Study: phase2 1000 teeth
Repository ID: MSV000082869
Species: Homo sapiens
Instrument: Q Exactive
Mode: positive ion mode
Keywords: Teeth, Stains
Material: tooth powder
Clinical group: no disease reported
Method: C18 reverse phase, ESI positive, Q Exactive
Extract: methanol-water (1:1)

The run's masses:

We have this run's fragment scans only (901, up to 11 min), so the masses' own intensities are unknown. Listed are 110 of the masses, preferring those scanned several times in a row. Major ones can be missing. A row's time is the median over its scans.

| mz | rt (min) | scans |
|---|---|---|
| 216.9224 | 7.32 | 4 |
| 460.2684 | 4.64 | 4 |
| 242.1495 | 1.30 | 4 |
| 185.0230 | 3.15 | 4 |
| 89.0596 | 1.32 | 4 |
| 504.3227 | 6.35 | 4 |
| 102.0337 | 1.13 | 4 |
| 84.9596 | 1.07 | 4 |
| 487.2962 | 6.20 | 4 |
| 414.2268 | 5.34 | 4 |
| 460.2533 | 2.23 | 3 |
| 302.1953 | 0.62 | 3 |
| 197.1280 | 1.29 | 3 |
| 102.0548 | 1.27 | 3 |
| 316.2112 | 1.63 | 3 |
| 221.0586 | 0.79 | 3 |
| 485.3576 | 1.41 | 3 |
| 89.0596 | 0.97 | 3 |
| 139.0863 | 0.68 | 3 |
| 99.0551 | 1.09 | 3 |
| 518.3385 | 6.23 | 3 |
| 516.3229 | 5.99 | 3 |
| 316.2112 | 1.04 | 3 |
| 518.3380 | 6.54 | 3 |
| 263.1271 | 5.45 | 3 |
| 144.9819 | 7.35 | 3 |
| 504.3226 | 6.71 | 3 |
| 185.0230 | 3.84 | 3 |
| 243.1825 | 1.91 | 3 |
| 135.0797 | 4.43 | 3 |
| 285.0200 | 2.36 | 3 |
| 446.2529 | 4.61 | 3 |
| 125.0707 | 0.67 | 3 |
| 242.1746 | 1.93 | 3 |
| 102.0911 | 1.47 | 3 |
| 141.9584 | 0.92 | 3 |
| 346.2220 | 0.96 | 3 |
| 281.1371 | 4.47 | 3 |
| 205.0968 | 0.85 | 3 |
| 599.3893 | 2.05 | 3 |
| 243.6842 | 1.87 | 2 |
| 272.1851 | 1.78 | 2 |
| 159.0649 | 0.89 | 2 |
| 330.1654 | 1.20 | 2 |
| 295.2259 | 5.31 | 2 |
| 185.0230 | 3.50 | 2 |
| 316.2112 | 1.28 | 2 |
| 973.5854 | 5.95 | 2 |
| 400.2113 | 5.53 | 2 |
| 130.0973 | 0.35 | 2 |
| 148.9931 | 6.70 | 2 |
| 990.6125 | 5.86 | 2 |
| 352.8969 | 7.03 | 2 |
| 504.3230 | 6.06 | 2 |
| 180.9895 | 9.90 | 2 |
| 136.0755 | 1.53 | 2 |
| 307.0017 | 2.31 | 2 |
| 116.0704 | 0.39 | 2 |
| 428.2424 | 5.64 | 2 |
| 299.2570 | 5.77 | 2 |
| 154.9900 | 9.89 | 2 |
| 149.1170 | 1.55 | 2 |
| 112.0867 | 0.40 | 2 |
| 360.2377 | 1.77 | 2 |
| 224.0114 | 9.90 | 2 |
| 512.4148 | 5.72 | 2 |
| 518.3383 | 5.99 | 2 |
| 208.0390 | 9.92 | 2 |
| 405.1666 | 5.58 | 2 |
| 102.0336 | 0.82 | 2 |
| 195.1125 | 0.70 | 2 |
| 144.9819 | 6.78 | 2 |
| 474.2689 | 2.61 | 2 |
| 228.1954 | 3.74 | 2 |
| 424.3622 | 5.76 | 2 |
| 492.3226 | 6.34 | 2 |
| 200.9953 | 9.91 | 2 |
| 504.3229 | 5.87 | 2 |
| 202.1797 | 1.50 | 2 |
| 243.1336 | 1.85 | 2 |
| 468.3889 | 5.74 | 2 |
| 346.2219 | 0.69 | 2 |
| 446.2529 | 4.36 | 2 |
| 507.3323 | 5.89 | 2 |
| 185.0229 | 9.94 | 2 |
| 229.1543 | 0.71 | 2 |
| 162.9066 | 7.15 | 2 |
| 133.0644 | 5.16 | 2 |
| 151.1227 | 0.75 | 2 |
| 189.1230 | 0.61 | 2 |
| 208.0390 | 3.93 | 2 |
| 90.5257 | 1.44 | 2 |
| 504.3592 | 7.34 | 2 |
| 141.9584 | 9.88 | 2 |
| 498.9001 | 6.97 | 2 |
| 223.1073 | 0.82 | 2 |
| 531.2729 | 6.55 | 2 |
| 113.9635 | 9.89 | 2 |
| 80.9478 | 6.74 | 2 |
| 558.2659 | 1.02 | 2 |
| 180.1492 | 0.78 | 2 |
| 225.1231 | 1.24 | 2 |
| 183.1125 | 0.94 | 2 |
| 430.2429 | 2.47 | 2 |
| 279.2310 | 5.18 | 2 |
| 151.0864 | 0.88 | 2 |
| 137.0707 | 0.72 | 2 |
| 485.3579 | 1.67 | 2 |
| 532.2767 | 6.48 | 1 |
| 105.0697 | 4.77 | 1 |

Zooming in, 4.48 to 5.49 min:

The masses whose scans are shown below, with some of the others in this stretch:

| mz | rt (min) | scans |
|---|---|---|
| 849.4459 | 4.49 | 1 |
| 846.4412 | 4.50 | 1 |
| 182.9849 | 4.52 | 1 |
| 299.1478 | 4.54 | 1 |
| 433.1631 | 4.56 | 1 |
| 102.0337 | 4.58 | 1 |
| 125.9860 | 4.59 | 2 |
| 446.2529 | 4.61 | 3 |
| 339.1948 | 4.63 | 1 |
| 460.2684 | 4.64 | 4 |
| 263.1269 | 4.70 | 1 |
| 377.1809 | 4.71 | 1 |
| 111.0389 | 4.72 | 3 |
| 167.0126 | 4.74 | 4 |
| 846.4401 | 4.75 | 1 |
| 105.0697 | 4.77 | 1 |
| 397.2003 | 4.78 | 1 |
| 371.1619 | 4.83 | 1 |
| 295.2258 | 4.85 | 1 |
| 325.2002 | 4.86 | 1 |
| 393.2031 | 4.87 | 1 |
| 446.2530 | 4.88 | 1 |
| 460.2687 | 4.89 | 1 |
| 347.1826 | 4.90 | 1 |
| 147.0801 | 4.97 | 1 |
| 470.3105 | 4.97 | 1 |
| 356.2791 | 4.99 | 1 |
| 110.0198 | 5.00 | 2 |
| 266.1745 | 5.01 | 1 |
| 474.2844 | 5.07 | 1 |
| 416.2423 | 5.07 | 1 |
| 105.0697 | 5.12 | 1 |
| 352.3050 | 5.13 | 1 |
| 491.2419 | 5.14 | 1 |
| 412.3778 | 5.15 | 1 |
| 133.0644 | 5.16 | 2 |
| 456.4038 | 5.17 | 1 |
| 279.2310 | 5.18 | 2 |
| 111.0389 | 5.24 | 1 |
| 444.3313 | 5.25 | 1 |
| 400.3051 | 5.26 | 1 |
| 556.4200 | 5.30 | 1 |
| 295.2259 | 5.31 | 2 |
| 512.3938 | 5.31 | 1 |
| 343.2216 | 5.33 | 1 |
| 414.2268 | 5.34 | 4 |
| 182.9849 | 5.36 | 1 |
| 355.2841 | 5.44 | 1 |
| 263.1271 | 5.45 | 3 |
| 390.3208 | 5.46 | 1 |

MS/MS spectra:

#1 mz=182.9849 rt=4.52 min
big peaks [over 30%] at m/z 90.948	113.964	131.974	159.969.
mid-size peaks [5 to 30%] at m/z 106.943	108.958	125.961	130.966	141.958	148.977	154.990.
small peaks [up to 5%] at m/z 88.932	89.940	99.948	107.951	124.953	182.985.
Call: Likely iron adduct ion: FeC5H7N2O2+.

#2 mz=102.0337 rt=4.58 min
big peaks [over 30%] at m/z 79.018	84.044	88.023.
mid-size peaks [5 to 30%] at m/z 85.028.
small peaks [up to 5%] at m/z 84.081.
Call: Unknown.

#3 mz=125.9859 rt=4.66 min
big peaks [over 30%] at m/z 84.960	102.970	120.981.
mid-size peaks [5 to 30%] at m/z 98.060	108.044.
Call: Likely calcium adduct ion: CaC3H4NO2+.

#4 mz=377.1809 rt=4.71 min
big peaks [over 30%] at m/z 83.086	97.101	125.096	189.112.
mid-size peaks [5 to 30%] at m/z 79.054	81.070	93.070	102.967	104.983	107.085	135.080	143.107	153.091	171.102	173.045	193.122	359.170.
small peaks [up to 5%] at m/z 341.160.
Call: Neutral losses: H2O to 359.170. Tentative formulas, best first: C17H29O9+, score 0.56; C18H25N4O5+, score 0.38. Under C17H29O9+: assigned product ions: 359.170 C17H27O8+, 193.122 C12H17O2+, 189.112 C9H17O4+, 171.102 C9H15O3+, 153.091 C9H13O2+, 143.107 C8H15O2+, 135.080 C9H11O+, 125.096 C8H13O+, 107.085 C8H11+, 97.101 C7H13+, 93.070 C7H9+, 83.086 C6H11+, 81.070 C6H9+, 79.054 C6H7+.

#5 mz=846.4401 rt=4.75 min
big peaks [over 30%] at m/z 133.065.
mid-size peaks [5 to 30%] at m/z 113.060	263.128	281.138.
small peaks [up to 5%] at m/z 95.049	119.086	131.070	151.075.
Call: [2M+NH4]+ of C24H30O6; a weak lead is Dimethyldibenzylidene sorbitol, Cc1ccc(C2OC3COC(c4ccc(C)c(C)c4)OC3C(C(O)CO)O2)cc1C or something close to it. Another ion of the same compound would help confirm this.
Fragment ions: 281.138 C15H21O5+; 263.128 C15H19O4+; 133.065 C9H9O+; 119.086 C9H11+; 113.060 C6H9O2+

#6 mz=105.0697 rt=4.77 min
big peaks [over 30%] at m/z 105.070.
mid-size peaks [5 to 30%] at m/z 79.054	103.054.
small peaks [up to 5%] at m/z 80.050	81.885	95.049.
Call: Ion formula C8H9+; adduct and structure open.

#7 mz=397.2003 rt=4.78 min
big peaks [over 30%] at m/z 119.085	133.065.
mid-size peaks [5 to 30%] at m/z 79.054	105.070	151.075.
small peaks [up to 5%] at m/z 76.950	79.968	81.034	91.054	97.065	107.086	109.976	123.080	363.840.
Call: Appears at about the same time as scan 5, and together they fit one molecule, C24H30O6, as [2M+NH4]+ there and [M+H-H2O]+ here. So this ion is probably C24H29O5+.
Fragment ions: 151.075 C9H11O2+; 133.065 C9H9O+; 119.085 C9H11+; 105.070 C8H9+; 81.034 C5H5O+; 79.054 C6H7+

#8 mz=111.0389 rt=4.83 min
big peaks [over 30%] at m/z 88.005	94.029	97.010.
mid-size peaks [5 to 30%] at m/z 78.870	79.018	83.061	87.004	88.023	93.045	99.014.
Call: No confident match or formula.

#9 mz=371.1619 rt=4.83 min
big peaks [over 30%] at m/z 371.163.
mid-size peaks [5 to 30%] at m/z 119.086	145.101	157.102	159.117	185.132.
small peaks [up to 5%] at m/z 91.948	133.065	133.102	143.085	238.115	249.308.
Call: Likely siloxane background ion. A better scan would help confirm this.

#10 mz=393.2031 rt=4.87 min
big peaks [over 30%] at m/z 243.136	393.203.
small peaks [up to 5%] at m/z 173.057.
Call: C21H25N6O2+; most likely C21H24N6O2 as [M+H]+. No structure assigned. A better scan would help confirm this.
Fragment ions: 393.203 precursor; 243.136 C12H15N6+; 173.057 C7H5N6+

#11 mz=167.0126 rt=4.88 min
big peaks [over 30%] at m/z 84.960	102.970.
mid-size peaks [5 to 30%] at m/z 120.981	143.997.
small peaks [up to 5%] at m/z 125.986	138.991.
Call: Likely inorganic or metal-containing ion.

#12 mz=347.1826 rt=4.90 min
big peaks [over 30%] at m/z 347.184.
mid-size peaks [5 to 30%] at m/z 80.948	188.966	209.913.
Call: Tentative composition C18H28NaO5+. A better scan would help confirm this.

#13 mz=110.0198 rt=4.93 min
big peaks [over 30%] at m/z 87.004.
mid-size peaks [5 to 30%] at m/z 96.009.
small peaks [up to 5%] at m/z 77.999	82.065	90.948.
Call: Likely inorganic or metal-containing ion.

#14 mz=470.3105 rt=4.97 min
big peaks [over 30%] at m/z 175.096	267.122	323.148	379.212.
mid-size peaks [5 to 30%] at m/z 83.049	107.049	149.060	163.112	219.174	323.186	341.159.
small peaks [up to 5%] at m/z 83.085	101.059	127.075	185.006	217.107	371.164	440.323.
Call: C25H44NO7+; most likely C25H40O7 as [M+NH4]+. No structure assigned.
Fragment ions: 341.159 C17H25O7+; 323.186 C18H27O5+; 267.122 C14H19O5+; 219.174 C15H23O+; 175.096 C8H15O4+; 163.112 C11H15O+; 149.060 C9H9O2+; 127.075 C7H11O2+; 107.049 C7H7O+; 83.049 C5H7O+
Candidates for C25H40O7 [M+NH4]+, with the chance of each: CCC(=O)OCC(CO)(CO)COC(=O)CCc1cc(C(C)(C)C)c(O)c(C(C)(C)C)c1 (in silico) 20%; not listed 80%

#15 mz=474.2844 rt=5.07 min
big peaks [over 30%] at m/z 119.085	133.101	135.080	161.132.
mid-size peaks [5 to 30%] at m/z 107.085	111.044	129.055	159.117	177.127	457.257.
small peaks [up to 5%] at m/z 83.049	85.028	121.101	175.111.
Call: C27H40NO6+; most likely C27H36O6 as [M+NH4]+. No structure assigned.
Fragment ions: 457.257 C27H37O6+ (NH3 lost); 177.127 C12H17O+; 161.132 C12H17+; 159.117 C12H15+; 135.080 C9H11O+; 133.101 C10H13+; 129.055 C6H9O3+; 121.101 C9H13+; 119.085 C9H11+; 111.044 C6H7O2+; 107.085 C8H11+; 83.049 C5H7O+

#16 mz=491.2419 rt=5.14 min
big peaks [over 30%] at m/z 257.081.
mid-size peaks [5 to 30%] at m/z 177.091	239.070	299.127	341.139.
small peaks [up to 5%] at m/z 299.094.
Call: C30H35O6+; most likely C30H34O6 as [M+H]+. No structure assigned.
Fragment ions: 341.139 C20H21O5+; 299.127 C18H19O4+; 257.081 C15H13O4+; 239.070 C15H11O3+; 177.091 C11H13O2+

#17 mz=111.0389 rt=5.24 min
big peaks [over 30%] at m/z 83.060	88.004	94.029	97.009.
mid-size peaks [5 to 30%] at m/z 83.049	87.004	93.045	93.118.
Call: Not annotated.

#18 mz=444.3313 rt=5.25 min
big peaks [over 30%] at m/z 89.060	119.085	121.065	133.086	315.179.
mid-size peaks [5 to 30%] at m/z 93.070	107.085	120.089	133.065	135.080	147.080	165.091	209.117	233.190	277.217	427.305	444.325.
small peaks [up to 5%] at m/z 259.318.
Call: Likely CC(C)(C)CC(C)(C)c1ccc(OCCOCCOCCOCCOCCO)cc1 (C24H42O6, [M+NH4]+).
Fragment ions: 427.305 C24H43O6+ (NH3 lost); 315.179 C16H27O6+ from *c1ccc(OCCOCCOCCOCCOCCO)cc1; 233.190 C16H25O+ from *CCOc1ccc(C(C)(C)CC(C)(C)C)cc1; 209.117 C12H17O3+; 165.091 C10H13O2+; 147.080 C10H11O+; 135.080 C9H11O+; 133.065 C9H9O+; 121.065 C8H9O+; 119.085 C9H11+; 107.085 C8H11+; 93.070 C7H9+
Candidates for C24H42O6 [M+NH4]+, with the chance of each: CC(C)(C)CC(C)(C)c1ccc(OCCOCCOCCOCCOCCO)cc1 75%; not listed 25%

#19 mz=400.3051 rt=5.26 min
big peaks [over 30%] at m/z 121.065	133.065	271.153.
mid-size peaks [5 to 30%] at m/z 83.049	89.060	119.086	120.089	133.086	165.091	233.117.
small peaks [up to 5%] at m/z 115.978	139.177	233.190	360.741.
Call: [M+NH4]+ of C22H38O5; best candidate, uncertain: Triton X-45(n=4), CC(C)(C)CC(C)(C)c1ccc(OCCOCCOCCOCCO)cc1.
Fragment ions: 271.153 C14H23O5+; 165.091 C10H13O2+; 133.065 C9H9O+; 121.065 C8H9O+; 119.086 C9H11+; 83.049 C5H7O+
Candidates for C22H38O5 [M+NH4]+, with the chance of each: Triton X-45(n=4), CC(C)(C)CC(C)(C)c1ccc(OCCOCCOCCOCCO)cc1 52%; not listed 48%

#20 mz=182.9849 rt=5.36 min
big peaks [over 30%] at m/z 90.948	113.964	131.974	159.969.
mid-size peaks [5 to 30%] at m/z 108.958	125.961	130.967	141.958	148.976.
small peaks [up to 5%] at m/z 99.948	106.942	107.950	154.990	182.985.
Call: Likely inorganic or metal-containing ion.

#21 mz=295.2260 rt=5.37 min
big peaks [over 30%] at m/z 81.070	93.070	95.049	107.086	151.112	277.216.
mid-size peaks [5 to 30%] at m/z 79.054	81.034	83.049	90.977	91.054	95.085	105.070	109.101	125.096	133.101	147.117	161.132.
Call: Tentatively the lipid FA 18:3;O (C18H30O3, [M+H]+).
Fragment ions: 277.216 C18H29O2+ (H2O lost); 161.132 C12H17+; 151.112 C10H15O+; 147.117 C11H15+; 133.101 C10H13+; 125.096 C8H13O+; 109.101 C8H13+; 107.086 C8H11+; 105.070 C8H9+; 95.085 C7H11+; 95.049 C6H7O+; 93.070 C7H9+; 91.054 C7H7+; 83.049 C5H7O+; 81.070 C6H9+; 81.034 C5H5O+; 79.054 C6H7+

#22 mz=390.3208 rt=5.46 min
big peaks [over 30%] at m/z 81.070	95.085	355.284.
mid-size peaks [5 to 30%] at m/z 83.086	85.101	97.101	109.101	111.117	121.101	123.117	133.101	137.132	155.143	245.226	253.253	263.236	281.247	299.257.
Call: Probably MG 18:1;O, C21H40O5, as [M+NH4]+.
Fragment ions: 355.284 C21H39O4+ (H2O + NH3 lost); 299.257 C18H35O3+ (C3H9NO2 lost); 281.247 C18H33O2+; 263.236 C18H31O+; 253.253 C17H33O+; 245.226 C18H29+; 155.143 C10H19O+; 137.132 C10H17+; 133.101 C10H13+; 123.117 C9H15+; 121.101 C9H13+; 111.117 C8H15+; 109.101 C8H13+; 97.101 C7H13+; 95.085 C7H11+; 85.101 C6H13+; 83.086 C6H11+; 81.070 C6H9+

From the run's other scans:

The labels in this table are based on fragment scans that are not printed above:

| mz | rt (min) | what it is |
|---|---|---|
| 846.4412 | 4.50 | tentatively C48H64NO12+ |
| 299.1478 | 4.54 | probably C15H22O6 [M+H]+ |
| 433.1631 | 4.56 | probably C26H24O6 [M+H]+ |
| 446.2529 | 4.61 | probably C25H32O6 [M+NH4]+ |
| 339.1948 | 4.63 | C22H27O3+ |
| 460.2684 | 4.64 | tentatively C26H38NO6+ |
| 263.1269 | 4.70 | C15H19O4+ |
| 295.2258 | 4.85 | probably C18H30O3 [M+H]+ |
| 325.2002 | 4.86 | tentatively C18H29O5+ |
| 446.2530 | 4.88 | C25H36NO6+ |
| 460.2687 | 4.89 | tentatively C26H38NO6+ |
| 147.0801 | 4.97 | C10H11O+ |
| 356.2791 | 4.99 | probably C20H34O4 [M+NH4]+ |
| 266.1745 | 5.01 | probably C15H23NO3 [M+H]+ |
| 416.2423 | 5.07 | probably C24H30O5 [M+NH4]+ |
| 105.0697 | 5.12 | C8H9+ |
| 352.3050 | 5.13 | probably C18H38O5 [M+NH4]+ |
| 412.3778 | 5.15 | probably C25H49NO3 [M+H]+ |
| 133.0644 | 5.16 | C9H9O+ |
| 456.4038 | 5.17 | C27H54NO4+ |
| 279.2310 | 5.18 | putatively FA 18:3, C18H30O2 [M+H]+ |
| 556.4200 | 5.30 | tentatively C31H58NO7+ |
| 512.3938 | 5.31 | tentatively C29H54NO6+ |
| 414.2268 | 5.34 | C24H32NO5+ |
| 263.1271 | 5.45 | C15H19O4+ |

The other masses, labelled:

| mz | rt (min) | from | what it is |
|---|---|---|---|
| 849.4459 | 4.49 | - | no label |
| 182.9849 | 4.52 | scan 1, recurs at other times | probably an iron adduct ion (perhaps background, or a peak's tail) |
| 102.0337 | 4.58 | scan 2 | no label |
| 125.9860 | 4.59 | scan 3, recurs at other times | probably a calcium adduct ion (perhaps background, or a peak's tail) |
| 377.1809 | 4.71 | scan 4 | no label |
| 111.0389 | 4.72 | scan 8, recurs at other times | no label (perhaps background, or a peak's tail) |
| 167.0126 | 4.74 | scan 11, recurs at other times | probably an inorganic or metal-containing ion (perhaps background, or a peak's tail) |
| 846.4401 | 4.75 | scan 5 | tentatively Dimethyldibenzylidene sorbitol or an isomer, C24H30O6 [2M+NH4]+ |
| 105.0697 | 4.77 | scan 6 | probably C8H9+ |
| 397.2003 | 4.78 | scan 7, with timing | probably [M+H-H2O]+ of the molecule that gives 846.4401 (tentatively Dimethyldibenzylidene sorbitol or an isomer) |
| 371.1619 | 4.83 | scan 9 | probably a siloxane background ion |
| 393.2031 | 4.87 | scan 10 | probably C21H24N6O2 [M+H]+ |
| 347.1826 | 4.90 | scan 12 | tentatively C18H28NaO5+ |
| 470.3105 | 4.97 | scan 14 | probably C25H40O7 [M+NH4]+ |
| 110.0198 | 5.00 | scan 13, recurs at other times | probably an inorganic or metal-containing ion (perhaps background, or a peak's tail) |
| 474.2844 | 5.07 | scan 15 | probably C27H36O6 [M+NH4]+ |
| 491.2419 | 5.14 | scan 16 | probably C30H34O6 [M+H]+ |
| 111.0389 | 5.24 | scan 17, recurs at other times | no label (perhaps background, or a peak's tail) |
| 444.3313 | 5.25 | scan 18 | likely CC(C)(C)CC(C)(C)c1ccc(OCCOCCOCCOCCOCCO)cc1, C24H42O6 [M+NH4]+, usually a lab contaminant |
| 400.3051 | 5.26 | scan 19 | tentatively Triton X-45(n=4), C22H38O5 [M+NH4]+, usually a lab contaminant |
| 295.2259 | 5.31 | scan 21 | tentatively FA 18:3;O, C18H30O3 [M+H]+ |
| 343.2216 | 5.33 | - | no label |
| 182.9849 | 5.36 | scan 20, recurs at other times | probably an inorganic or metal-containing ion (perhaps background, or a peak's tail) |
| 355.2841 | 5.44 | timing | probably [M+H-H2O]+ of the molecule that gives 390.3208 (likely MG 18:1;O) |
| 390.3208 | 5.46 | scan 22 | likely MG 18:1;O, C21H40O5 [M+NH4]+ |

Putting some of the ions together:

- At 4.75 min, 2 masses probably come from one molecule, tentatively Dimethyldibenzylidene sorbitol or an isomer (C24H30O6): 846.4401 [2M+NH4]+ and 397.2003 [M+H-H2O]+.
- At 5.46 min, 2 masses probably come from one molecule, likely MG 18:1;O (C21H40O5): 390.3208 [M+NH4]+ and 355.2841 [M+H-H2O]+.